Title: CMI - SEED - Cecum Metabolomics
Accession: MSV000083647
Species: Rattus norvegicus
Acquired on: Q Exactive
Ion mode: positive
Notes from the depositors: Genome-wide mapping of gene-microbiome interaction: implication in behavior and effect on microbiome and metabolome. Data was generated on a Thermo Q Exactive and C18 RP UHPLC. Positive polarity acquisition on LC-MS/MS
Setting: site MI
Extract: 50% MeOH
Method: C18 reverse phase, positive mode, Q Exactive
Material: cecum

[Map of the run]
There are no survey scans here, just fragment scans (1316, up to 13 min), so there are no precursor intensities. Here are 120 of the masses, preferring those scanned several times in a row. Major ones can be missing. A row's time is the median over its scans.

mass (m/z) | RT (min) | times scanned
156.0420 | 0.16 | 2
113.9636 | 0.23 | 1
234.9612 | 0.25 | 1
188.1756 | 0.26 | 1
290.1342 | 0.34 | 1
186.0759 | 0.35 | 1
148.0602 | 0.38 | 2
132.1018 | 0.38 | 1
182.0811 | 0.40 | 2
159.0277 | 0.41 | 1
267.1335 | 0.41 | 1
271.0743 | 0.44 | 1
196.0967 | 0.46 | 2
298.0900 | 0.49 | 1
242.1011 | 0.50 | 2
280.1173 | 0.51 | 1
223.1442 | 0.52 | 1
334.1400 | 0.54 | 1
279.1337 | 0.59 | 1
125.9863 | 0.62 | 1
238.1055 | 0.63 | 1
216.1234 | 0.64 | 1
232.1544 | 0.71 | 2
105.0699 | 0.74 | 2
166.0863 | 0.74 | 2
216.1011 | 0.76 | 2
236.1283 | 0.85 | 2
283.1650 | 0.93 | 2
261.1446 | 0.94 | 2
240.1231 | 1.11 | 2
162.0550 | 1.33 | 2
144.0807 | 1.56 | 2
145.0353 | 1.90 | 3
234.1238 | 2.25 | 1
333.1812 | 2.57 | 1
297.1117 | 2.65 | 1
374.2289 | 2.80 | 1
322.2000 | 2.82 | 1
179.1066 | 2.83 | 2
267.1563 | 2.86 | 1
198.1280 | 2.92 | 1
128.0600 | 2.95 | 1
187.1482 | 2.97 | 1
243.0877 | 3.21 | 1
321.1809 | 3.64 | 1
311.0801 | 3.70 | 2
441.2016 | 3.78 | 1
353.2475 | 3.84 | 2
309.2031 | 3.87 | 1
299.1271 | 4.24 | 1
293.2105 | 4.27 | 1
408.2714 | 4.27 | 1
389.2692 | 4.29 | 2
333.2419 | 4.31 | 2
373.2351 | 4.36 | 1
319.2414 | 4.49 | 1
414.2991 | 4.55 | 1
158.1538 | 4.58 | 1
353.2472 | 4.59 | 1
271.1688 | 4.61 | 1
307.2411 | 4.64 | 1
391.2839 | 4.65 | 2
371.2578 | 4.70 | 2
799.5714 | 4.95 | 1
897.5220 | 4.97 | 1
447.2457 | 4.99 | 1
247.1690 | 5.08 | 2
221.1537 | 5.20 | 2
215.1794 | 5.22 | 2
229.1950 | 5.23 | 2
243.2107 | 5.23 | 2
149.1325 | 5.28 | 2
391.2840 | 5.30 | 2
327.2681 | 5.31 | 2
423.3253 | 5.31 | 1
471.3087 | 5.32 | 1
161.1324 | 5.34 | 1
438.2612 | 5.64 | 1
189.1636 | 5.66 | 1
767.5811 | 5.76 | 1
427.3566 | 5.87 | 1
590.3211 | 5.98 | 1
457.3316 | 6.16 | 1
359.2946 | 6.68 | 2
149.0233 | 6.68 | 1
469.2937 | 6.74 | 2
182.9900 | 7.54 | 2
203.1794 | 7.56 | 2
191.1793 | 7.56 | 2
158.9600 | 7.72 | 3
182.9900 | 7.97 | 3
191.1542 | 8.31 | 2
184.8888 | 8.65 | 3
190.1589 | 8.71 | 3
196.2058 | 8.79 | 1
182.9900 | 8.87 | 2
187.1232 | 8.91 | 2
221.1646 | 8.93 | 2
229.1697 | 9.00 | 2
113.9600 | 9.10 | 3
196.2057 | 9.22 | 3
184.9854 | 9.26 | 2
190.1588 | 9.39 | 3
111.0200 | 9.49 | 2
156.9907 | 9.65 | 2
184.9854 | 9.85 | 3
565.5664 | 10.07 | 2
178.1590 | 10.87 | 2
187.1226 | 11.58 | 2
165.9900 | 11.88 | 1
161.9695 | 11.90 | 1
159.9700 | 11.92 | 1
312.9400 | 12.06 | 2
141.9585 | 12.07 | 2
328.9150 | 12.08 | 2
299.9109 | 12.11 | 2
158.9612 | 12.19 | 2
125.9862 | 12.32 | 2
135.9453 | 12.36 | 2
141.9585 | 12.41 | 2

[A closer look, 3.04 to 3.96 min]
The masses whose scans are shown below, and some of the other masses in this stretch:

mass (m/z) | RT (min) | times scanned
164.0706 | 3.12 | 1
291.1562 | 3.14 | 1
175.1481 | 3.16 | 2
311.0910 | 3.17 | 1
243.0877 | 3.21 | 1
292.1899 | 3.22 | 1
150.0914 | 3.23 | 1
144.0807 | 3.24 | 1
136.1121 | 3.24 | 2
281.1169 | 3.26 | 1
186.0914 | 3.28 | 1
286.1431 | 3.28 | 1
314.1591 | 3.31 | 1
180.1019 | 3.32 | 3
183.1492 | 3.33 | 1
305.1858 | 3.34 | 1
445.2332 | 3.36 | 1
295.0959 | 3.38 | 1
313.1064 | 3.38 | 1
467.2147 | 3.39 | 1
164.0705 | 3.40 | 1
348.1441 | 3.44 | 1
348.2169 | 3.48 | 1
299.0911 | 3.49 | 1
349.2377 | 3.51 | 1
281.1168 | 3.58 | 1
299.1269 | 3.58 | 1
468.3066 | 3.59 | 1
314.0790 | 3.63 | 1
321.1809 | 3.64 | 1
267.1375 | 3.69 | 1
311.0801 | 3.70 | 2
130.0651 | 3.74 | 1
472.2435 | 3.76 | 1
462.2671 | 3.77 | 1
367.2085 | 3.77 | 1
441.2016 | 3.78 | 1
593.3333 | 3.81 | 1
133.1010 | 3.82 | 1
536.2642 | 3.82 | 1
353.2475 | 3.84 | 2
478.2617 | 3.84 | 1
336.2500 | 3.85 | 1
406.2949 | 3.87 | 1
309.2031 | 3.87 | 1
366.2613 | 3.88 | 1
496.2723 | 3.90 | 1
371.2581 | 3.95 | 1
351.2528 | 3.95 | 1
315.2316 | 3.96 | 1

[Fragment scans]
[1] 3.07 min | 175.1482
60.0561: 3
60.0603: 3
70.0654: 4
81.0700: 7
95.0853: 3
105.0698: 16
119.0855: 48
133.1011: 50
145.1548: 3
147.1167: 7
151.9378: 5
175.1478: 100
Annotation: The ion is C13H19+.
Ranked candidates for C13H20O [M+H-H2O]+: 2,5,5-trimethyl-1,3,6,7-tetrahydronaphthalen-2-ol, CC1(O)CC=C2C(=CCCC2(C)C)C1 0.12; CC1=CC2=CC(O)CC(C)(C)C2CC1 (in silico) 0.03; something else 0.85
Fragment ions: 81.0700: C6H9+ (C7H10 lost); 95.0853: C7H11+ (C6H8 lost); 105.0698: C8H9+ (C5H10 lost); 119.0855: C9H11+ (C4H8 lost); 133.1011: C10H13+ (C3H6 lost); 147.1167: C11H15+ (C2H4 lost); 175.1478: C13H19+ (precursor)

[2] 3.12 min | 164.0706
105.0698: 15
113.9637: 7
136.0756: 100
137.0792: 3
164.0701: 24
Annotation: The ion is C9H10NO2+.
Ranked candidates for C9H11NO3 [M+H-H2O]+: Tyrosine, NC(Cc1ccc(O)cc1)C(=O)O 0.30; something else 0.70
Fragment ions: 105.0698: C8H9+ (CHNO2 lost); 136.0756: C8H10NO+ (CO lost); 164.0701: C9H10NO2+ (precursor)

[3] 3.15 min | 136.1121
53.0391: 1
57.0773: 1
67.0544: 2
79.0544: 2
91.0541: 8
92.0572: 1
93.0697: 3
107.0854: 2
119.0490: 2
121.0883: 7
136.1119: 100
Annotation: The ion is C9H14N+.
Fragment ions: 53.0391: C4H5+ (C5H9N lost); 67.0544: C5H7+ (C4H7N lost); 79.0544: C6H7+ (C3H7N lost); 91.0541: C7H7+ (C2H7N lost); 93.0697: C7H9+ (C2H5N lost); 107.0854: C8H11+ (CH3N lost); 121.0883: C8H11N+•; 136.1119: C9H14N+ (precursor)

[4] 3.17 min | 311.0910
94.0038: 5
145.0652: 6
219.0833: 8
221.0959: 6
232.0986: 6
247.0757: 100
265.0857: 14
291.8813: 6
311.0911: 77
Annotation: The ion is C18H15O5+.
Fragment ions: 145.0652: C10H9O+; 221.0959: C16H13O+ (C2H2O4 lost); 247.0757: C17H11O2+ (CH2O2 + H2O lost); 265.0857: C17H13O3+ (CH2O2 lost); 311.0911: C18H15O5+ (precursor)

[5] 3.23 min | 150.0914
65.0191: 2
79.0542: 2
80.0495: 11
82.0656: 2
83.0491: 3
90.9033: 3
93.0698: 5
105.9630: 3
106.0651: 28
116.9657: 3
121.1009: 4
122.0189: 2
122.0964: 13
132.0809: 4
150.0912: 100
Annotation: The ion is C9H12NO+.
Fragment ions: 79.0542: C6H7+ (C3H5NO lost); 80.0495: C5H6N+ (C4H6O lost); 82.0656: C5H8N+ (C4H4O lost); 83.0491: C5H7O+ (C4H5N lost); 93.0698: C7H9+ (C2H3NO lost); 106.0651: C7H8N+ (C2H4O lost); 122.0964: C8H12N+ (CO lost); 132.0809: C9H10N+ (H2O lost); 150.0912: C9H12NO+ (precursor)

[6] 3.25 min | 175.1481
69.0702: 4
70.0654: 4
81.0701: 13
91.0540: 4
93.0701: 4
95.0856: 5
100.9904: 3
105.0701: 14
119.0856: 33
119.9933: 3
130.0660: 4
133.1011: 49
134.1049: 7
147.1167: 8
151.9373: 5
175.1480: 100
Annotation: The ion is C13H19+.
Ranked candidates for C13H20O [M+H-H2O]+: 2,5,5-trimethyl-1,3,6,7-tetrahydronaphthalen-2-ol, CC1(O)CC=C2C(=CCCC2(C)C)C1 0.12; CC1=CC2=CC(O)CC(C)(C)C2CC1 (in silico) 0.03; something else 0.85
Fragment ions: 69.0702: C5H9+; 81.0701: C6H9+ (C7H10 lost); 91.0540: C7H7+ (C6H12 lost); 93.0701: C7H9+ (C6H10 lost); 95.0856: C7H11+ (C6H8 lost); 105.0701: C8H9+ (C5H10 lost); 119.0856: C9H11+ (C4H8 lost); 133.1011: C10H13+ (C3H6 lost); 147.1167: C11H15+ (C2H4 lost); 175.1480: C13H19+ (precursor)

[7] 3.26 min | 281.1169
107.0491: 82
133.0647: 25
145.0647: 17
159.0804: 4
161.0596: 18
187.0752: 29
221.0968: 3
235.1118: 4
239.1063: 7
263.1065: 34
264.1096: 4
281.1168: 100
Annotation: The ion is C18H17O3+.
Fragment ions: 107.0491: C7H7O+; 133.0647: C9H9O+; 145.0647: C10H9O+; 159.0804: C11H11O+; 161.0596: C10H9O2+; 187.0752: C12H11O2+ (C6H6O lost); 235.1118: C17H15O+ (CH2O2 lost); 239.1063: C16H15O2+ (C2H2O lost); 263.1065: C18H15O2+ (H2O lost); 281.1168: C18H17O3+ (precursor)

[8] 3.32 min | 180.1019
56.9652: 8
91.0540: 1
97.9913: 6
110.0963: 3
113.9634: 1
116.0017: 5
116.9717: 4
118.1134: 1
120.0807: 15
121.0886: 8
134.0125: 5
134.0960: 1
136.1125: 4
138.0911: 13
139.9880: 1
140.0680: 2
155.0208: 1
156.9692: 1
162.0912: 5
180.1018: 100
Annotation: The ion is C10H14NO2+.
Fragment ions: 91.0540: C7H7+ (C3H7NO2 lost); 110.0963: C7H12N+ (C3H2O2 lost); 120.0807: C8H10N+ (C2H4O2 lost); 121.0886: C8H11N+•; 134.0960: C9H12N+ (CH2O2 lost); 136.1125: C9H14N+ (CO2 lost); 138.0911: C8H12NO+ (C2H2O lost); 162.0912: C10H12NO+ (H2O lost); 180.1018: C10H14NO2+ (precursor)

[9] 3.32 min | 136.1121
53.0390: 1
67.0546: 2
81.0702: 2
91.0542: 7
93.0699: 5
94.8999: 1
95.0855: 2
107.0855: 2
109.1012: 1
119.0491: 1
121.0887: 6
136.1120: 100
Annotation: The ion is C9H14N+.
Fragment ions: 53.0390: C4H5+ (C5H9N lost); 67.0546: C5H7+ (C4H7N lost); 81.0702: C6H9+ (C3H5N lost); 91.0542: C7H7+ (C2H7N lost); 93.0699: C7H9+ (C2H5N lost); 95.0855: C7H11+ (C2H3N lost); 107.0855: C8H11+ (CH3N lost); 109.1012: C8H13+ (HCN lost); 121.0887: C8H11N+•; 136.1120: C9H14N+ (precursor)

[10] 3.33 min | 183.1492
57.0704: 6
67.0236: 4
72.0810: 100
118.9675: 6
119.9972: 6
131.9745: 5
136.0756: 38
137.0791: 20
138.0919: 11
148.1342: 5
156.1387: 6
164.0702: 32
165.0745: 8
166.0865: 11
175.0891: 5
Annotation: The ion is C10H19N2O+.
Fragment ions: 57.0704: C4H9+; 72.0810: C4H10N+; 138.0919: C8H12NO+ (C2H7N lost); 156.1387: C9H18NO+ (HCN lost)

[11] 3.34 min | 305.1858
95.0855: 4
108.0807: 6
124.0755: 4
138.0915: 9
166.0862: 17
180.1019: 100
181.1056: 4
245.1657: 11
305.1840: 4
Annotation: The ion is C17H25N2O3+.
Fragment ions: 108.0807: C7H10N+; 138.0915: C8H12NO+; 166.0862: C9H12NO2+; 180.1019: C10H14NO2+; 245.1657: C15H21N2O+ (C2H4O2 lost); 305.1840: C17H25N2O3+ (precursor)

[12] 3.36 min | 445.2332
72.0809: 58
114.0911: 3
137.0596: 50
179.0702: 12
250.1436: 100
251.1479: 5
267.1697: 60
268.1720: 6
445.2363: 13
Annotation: Tentatively JBIR-94, COc1cc(CCC(=O)NCCCCNC(=O)CCc2ccc(O)c(OC)c2)ccc1O (C24H32N2O6, [M+H]+). Class: Phenols.
Ranked candidates for C24H32N2O6 [M+H]+: JBIR-94, COc1cc(CCC(=O)NCCCCNC(=O)CCc2ccc(O)c(OC)c2)ccc1O 0.70; something else 0.30
Fragment ions: 72.0809: C4H10N+; 137.0596: C8H9O2+; 179.0702: C10H11O3+; 250.1436: C14H20NO3+; 267.1697: C14H23N2O3+; 445.2363: C24H33N2O6+ (precursor)

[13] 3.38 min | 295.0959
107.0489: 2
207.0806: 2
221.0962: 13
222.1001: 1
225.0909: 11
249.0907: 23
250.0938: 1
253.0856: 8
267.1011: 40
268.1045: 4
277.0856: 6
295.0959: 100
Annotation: The ion is C18H15O4+.
Fragment ions: 107.0489: C7H7O+; 207.0806: C15H11O+ (C3H4O3 lost); 221.0962: C16H13O+ (C2H2O3 lost); 225.0909: C15H13O2+ (C3H2O2 lost); 249.0907: C17H13O2+ (CH2O2 lost); 253.0856: C16H13O3+ (C2H2O lost); 267.1011: C17H15O3+ (CO lost); 277.0856: C18H13O3+ (H2O lost); 295.0959: C18H15O4+ (precursor)

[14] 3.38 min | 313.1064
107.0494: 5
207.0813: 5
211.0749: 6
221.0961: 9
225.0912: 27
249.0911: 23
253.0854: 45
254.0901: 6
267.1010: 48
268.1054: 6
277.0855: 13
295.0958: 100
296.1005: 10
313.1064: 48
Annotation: Likely formula C18H16O5 ([M+H]+, ion C18H17O5+).
Fragment ions: 107.0494: C7H7O+; 207.0813: C15H11O+; 211.0749: C14H11O2+; 221.0961: C16H13O+ (C2H4O4 lost); 225.0912: C15H13O2+ (C3H4O3 lost); 249.0911: C17H13O2+ (CH2O2 + H2O lost); 253.0854: C16H13O3+ (C2H4O2 lost); 267.1010: C17H15O3+ (CH2O2 lost); 277.0855: C18H13O3+ (2 H2O lost); 295.0958: C18H15O4+ (H2O lost); 313.1064: C18H17O5+ (precursor)

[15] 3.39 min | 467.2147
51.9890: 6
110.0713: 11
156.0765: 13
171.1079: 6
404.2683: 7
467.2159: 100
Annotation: Elutes with scan 12, and the two masses fit one molecule, C24H32N2O6, as [M+H]+ there and [M+Na]+ here. That would make the ion C24H32N2NaO6+.

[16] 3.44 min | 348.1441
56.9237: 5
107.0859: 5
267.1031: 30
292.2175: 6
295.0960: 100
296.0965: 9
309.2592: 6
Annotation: Likely formula C18H18O6 ([M+NH4]+, ion C18H22NO6+). A better scan would help confirm this.
Ranked candidates for C18H18O6 [M+NH4]+: O=C(O)CCc1ccc(O)c(-c2cc(CCC(=O)O)ccc2O)c1 0.19; 2,2-bis(3-hydroxyphenyl)hexanedioic acid, O=C(O)CCCC(C(=O)O)(c1cccc(O)c1)c1cccc(O)c1 0.04; something else 0.77
Fragment ions: 107.0859: C8H11+; 295.0960: C18H15O4+ (2 H2O + NH3 lost)

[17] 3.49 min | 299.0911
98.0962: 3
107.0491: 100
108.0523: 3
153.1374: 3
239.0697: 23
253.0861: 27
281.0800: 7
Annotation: The ion is C17H15O5+.
Fragment ions: 107.0491: C7H7O+; 239.0697: C15H11O3+ (C2H4O2 lost); 253.0861: C16H13O3+ (CH2O2 lost); 281.0800: C17H13O4+ (H2O lost)

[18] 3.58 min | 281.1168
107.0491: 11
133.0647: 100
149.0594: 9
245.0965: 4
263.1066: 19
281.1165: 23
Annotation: The ion is C18H17O3+.
Fragment ions: 107.0491: C7H7O+; 133.0647: C9H9O+; 149.0594: C9H9O2+; 245.0965: C18H13O+ (2 H2O lost); 263.1066: C18H15O2+ (H2O lost); 281.1165: C18H17O3+ (precursor)

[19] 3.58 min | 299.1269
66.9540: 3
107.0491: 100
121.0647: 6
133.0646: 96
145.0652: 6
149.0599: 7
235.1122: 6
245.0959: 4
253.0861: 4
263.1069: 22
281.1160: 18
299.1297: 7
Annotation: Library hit: Enterolactone; C18H18O4; [M+H]+; O=C1OCC(Cc2cccc(O)c2)C1Cc1cccc(O)c1. Compound class: Furanoid lignans.
Fragment ions: 107.0491: C7H7O+ (piece *Cc1cccc(O)c1); 121.0647: C8H9O+; 133.0646: C9H9O+; 145.0652: C10H9O+; 149.0599: C9H9O2+; 235.1122: C17H15O+ (CH2O2 + H2O lost); 245.0959: C18H13O+ (3 H2O lost); 263.1069: C18H15O2+ (2 H2O lost); 281.1160: C18H17O3+ (H2O lost); 299.1297: C18H19O4+ (precursor)

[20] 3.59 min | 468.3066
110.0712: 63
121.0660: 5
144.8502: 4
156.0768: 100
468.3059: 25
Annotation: The ion is C24H42N3O6+. Class: Carboxylic acids and derivatives.
Ranked candidates for C24H41N3O6 [M+H]+: CCCCCCCCC1OOC(CCCCCCCC(=O)NC(Cc2cnc[nH]2)C(=O)O)O1 (in silico) 0.10; something else 0.90
Fragment ions: 110.0712: C5H8N3+; 156.0768: C6H10N3O2+; 468.3059: C24H42N3O6+ (precursor)

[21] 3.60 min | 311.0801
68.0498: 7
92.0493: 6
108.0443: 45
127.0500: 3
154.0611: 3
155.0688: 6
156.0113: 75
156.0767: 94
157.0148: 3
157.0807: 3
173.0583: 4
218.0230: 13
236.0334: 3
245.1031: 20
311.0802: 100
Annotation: Putatively Sulfadimethoxine (C12H14N4O4S, [M+H]+): COc1cc(NS(=O)(=O)c2ccc(N)cc2)nc(OC)n1 The spectrum does not separate it from Sulfadoxine (COc1ncnc(NS(=O)(=O)c2ccc(N)cc2)c1OC).
Fragment ions: 92.0493: C6H6N+; 108.0443: C6H6NO+; 127.0500: C5H7N2O2+; 154.0611: C6H8N3O2+; 156.0113: C6H6NO2S+; 156.0767: C6H10N3O2+; 218.0230: C6H8N3O4S+ (C6H7N lost); 245.1031: C12H13N4O2+ (H2O2S lost); 311.0802: C12H15N4O4S+ (precursor)

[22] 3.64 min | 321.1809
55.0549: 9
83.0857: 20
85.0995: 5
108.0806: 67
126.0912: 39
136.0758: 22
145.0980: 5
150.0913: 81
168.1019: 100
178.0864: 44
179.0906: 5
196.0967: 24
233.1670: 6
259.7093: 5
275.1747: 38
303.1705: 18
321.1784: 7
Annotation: Likely formula C17H24N2O4 ([M+H]+, ion C17H25N2O4+).
Fragment ions: 55.0549: C4H7+; 83.0857: C6H11+; 108.0806: C7H10N+; 126.0912: C7H12NO+; 136.0758: C8H10NO+; 145.0980: C6H13N2O2+; 150.0913: C9H12NO+; 168.1019: C9H14NO2+; 178.0864: C10H12NO2+; 196.0967: C10H14NO3+; 275.1747: C16H23N2O2+ (CH2O2 lost); 303.1705: C17H23N2O3+ (H2O lost); 321.1784: C17H25N2O4+ (precursor)

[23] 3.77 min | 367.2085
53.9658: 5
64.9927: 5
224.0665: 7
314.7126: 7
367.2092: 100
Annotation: Tentative composition C18H32NaO6+. A better scan would help confirm this.

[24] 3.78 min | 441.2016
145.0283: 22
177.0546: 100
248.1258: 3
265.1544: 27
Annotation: Tentative: Diferuloyl putrescine (C24H28N2O6, [M+H]+), COc1cc(C=CC(=O)NCCCCNC(=O)C=Cc2ccc(O)c(OC)c2)ccc1O, or a close isomer.
Fragment ions: 145.0283: C9H5O2+; 177.0546: C10H9O3+; 265.1544: C14H21N2O3+

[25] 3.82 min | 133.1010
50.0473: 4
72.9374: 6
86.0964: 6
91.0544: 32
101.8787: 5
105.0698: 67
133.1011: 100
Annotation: The ion is C10H13+.
Fragment ions: 91.0544: C7H7+ (C3H6 lost); 105.0698: C8H9+ (C2H4 lost); 133.1011: C10H13+ (precursor)

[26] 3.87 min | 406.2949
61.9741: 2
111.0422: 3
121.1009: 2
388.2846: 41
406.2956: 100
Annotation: The ion is C24H40NO4+.
Fragment ions: 121.1009: C9H13+; 388.2846: C24H38NO3+ (H2O lost); 406.2956: C24H40NO4+ (precursor)

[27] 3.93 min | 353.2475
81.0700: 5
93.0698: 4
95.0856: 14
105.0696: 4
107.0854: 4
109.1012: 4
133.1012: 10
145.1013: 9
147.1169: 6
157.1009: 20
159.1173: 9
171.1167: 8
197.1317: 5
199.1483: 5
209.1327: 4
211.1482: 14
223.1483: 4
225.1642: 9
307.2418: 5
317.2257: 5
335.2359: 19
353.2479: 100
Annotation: The ion is C24H33O2+. Class: Steroids and steroid derivatives.
Fragment ions: 81.0700: C6H9+; 93.0698: C7H9+; 95.0856: C7H11+; 105.0696: C8H9+; 107.0854: C8H11+; 109.1012: C8H13+; 133.1012: C10H13+; 145.1013: C11H13+; 147.1169: C11H15+; 157.1009: C12H13+; 159.1173: C12H15+; 171.1167: C13H15+; 197.1317: C15H17+; 199.1483: C15H19+; 209.1327: C16H17+; 211.1482: C16H19+; 223.1483: C17H19+; 225.1642: C17H21+; 307.2418: C23H31+ (CH2O2 lost); 317.2257: C24H29+ (2 H2O lost); 335.2359: C24H31O+ (H2O lost); 353.2479: C24H33O2+ (precursor)

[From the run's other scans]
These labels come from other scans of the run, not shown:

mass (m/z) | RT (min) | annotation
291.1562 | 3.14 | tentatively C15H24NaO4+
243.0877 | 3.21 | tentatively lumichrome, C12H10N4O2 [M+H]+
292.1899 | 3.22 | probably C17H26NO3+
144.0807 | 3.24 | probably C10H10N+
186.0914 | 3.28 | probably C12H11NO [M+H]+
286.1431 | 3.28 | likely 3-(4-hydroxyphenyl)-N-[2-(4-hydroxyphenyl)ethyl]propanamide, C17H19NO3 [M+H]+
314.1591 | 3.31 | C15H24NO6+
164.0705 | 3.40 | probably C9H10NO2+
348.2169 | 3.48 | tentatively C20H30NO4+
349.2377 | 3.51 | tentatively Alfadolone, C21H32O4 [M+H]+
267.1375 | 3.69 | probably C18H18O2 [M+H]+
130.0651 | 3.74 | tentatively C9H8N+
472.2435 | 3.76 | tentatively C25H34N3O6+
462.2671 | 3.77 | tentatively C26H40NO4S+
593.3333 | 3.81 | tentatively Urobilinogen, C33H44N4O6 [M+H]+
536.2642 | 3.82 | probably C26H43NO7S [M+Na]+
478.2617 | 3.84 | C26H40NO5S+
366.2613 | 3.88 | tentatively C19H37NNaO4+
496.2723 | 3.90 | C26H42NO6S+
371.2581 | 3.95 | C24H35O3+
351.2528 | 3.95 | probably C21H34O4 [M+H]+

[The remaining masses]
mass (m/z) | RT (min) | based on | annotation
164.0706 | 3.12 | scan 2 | C9H10NO2+
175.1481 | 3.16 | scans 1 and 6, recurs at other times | C13H19+ (perhaps background, or a peak's tail)
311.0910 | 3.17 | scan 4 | C18H15O5+
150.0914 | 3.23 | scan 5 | C9H12NO+
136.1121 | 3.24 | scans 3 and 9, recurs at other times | C9H14N+ (perhaps background, or a peak's tail)
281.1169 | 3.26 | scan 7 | C18H17O3+
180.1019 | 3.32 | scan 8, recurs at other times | C10H14NO2+ (perhaps background, or a peak's tail)
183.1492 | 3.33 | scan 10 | C10H19N2O+
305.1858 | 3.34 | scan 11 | C17H25N2O3+
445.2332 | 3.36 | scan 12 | tentatively JBIR-94, C24H32N2O6 [M+H]+
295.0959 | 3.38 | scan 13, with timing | probably [M+H-H2O]+ of the molecule that gives 313.1064 (C18H16O5)
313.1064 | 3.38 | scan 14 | probably C18H16O5 [M+H]+
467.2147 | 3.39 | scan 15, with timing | probably [M+Na]+ of the molecule that gives 445.2332 (tentatively JBIR-94)
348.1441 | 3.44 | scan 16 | probably C18H18O6 [M+NH4]+
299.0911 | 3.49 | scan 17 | C17H15O5+
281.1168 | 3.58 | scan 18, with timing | probably [M+H-H2O]+ of the molecule that gives 299.1269 (putatively Enterolactone)
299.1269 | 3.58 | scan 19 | putatively Enterolactone, C18H18O4 [M+H]+
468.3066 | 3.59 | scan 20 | C24H42N3O6+
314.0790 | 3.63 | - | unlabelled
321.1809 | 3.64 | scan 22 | probably C17H24N2O4 [M+H]+
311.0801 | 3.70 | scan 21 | putatively Sulfadimethoxine or an isomer, C12H14N4O4S [M+H]+, often an added standard
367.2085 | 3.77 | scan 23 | tentatively C18H32NaO6+
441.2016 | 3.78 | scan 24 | tentatively Diferuloyl putrescine or an isomer, C24H28N2O6 [M+H]+
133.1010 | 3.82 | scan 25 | C10H13+
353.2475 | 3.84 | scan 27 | C24H33O2+
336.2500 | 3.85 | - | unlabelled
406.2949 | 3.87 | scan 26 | C24H40NO4+
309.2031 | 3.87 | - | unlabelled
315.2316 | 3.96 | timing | probably [M+H-2H2O]+ of the molecule that gives 351.2528 (C21H34O4)

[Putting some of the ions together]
- At 3.36 min, 2 masses probably come from one molecule, tentatively JBIR-94 (C24H32N2O6): 445.2332 [M+H]+ and 467.2147 [M+Na]+.
- At 3.38 min, 2 masses probably come from one molecule, C18H16O5: 313.1064 [M+H]+ and 295.0959 [M+H-H2O]+.
- At 3.58 min, 2 masses probably come from one molecule, putatively Enterolactone (C18H18O4): 299.1269 [M+H]+ and 281.1168 [M+H-H2O]+.
- At 3.95 min, 2 masses probably come from one molecule, C21H34O4: 351.2528 [M+H]+ and 315.2316 [M+H-2H2O]+.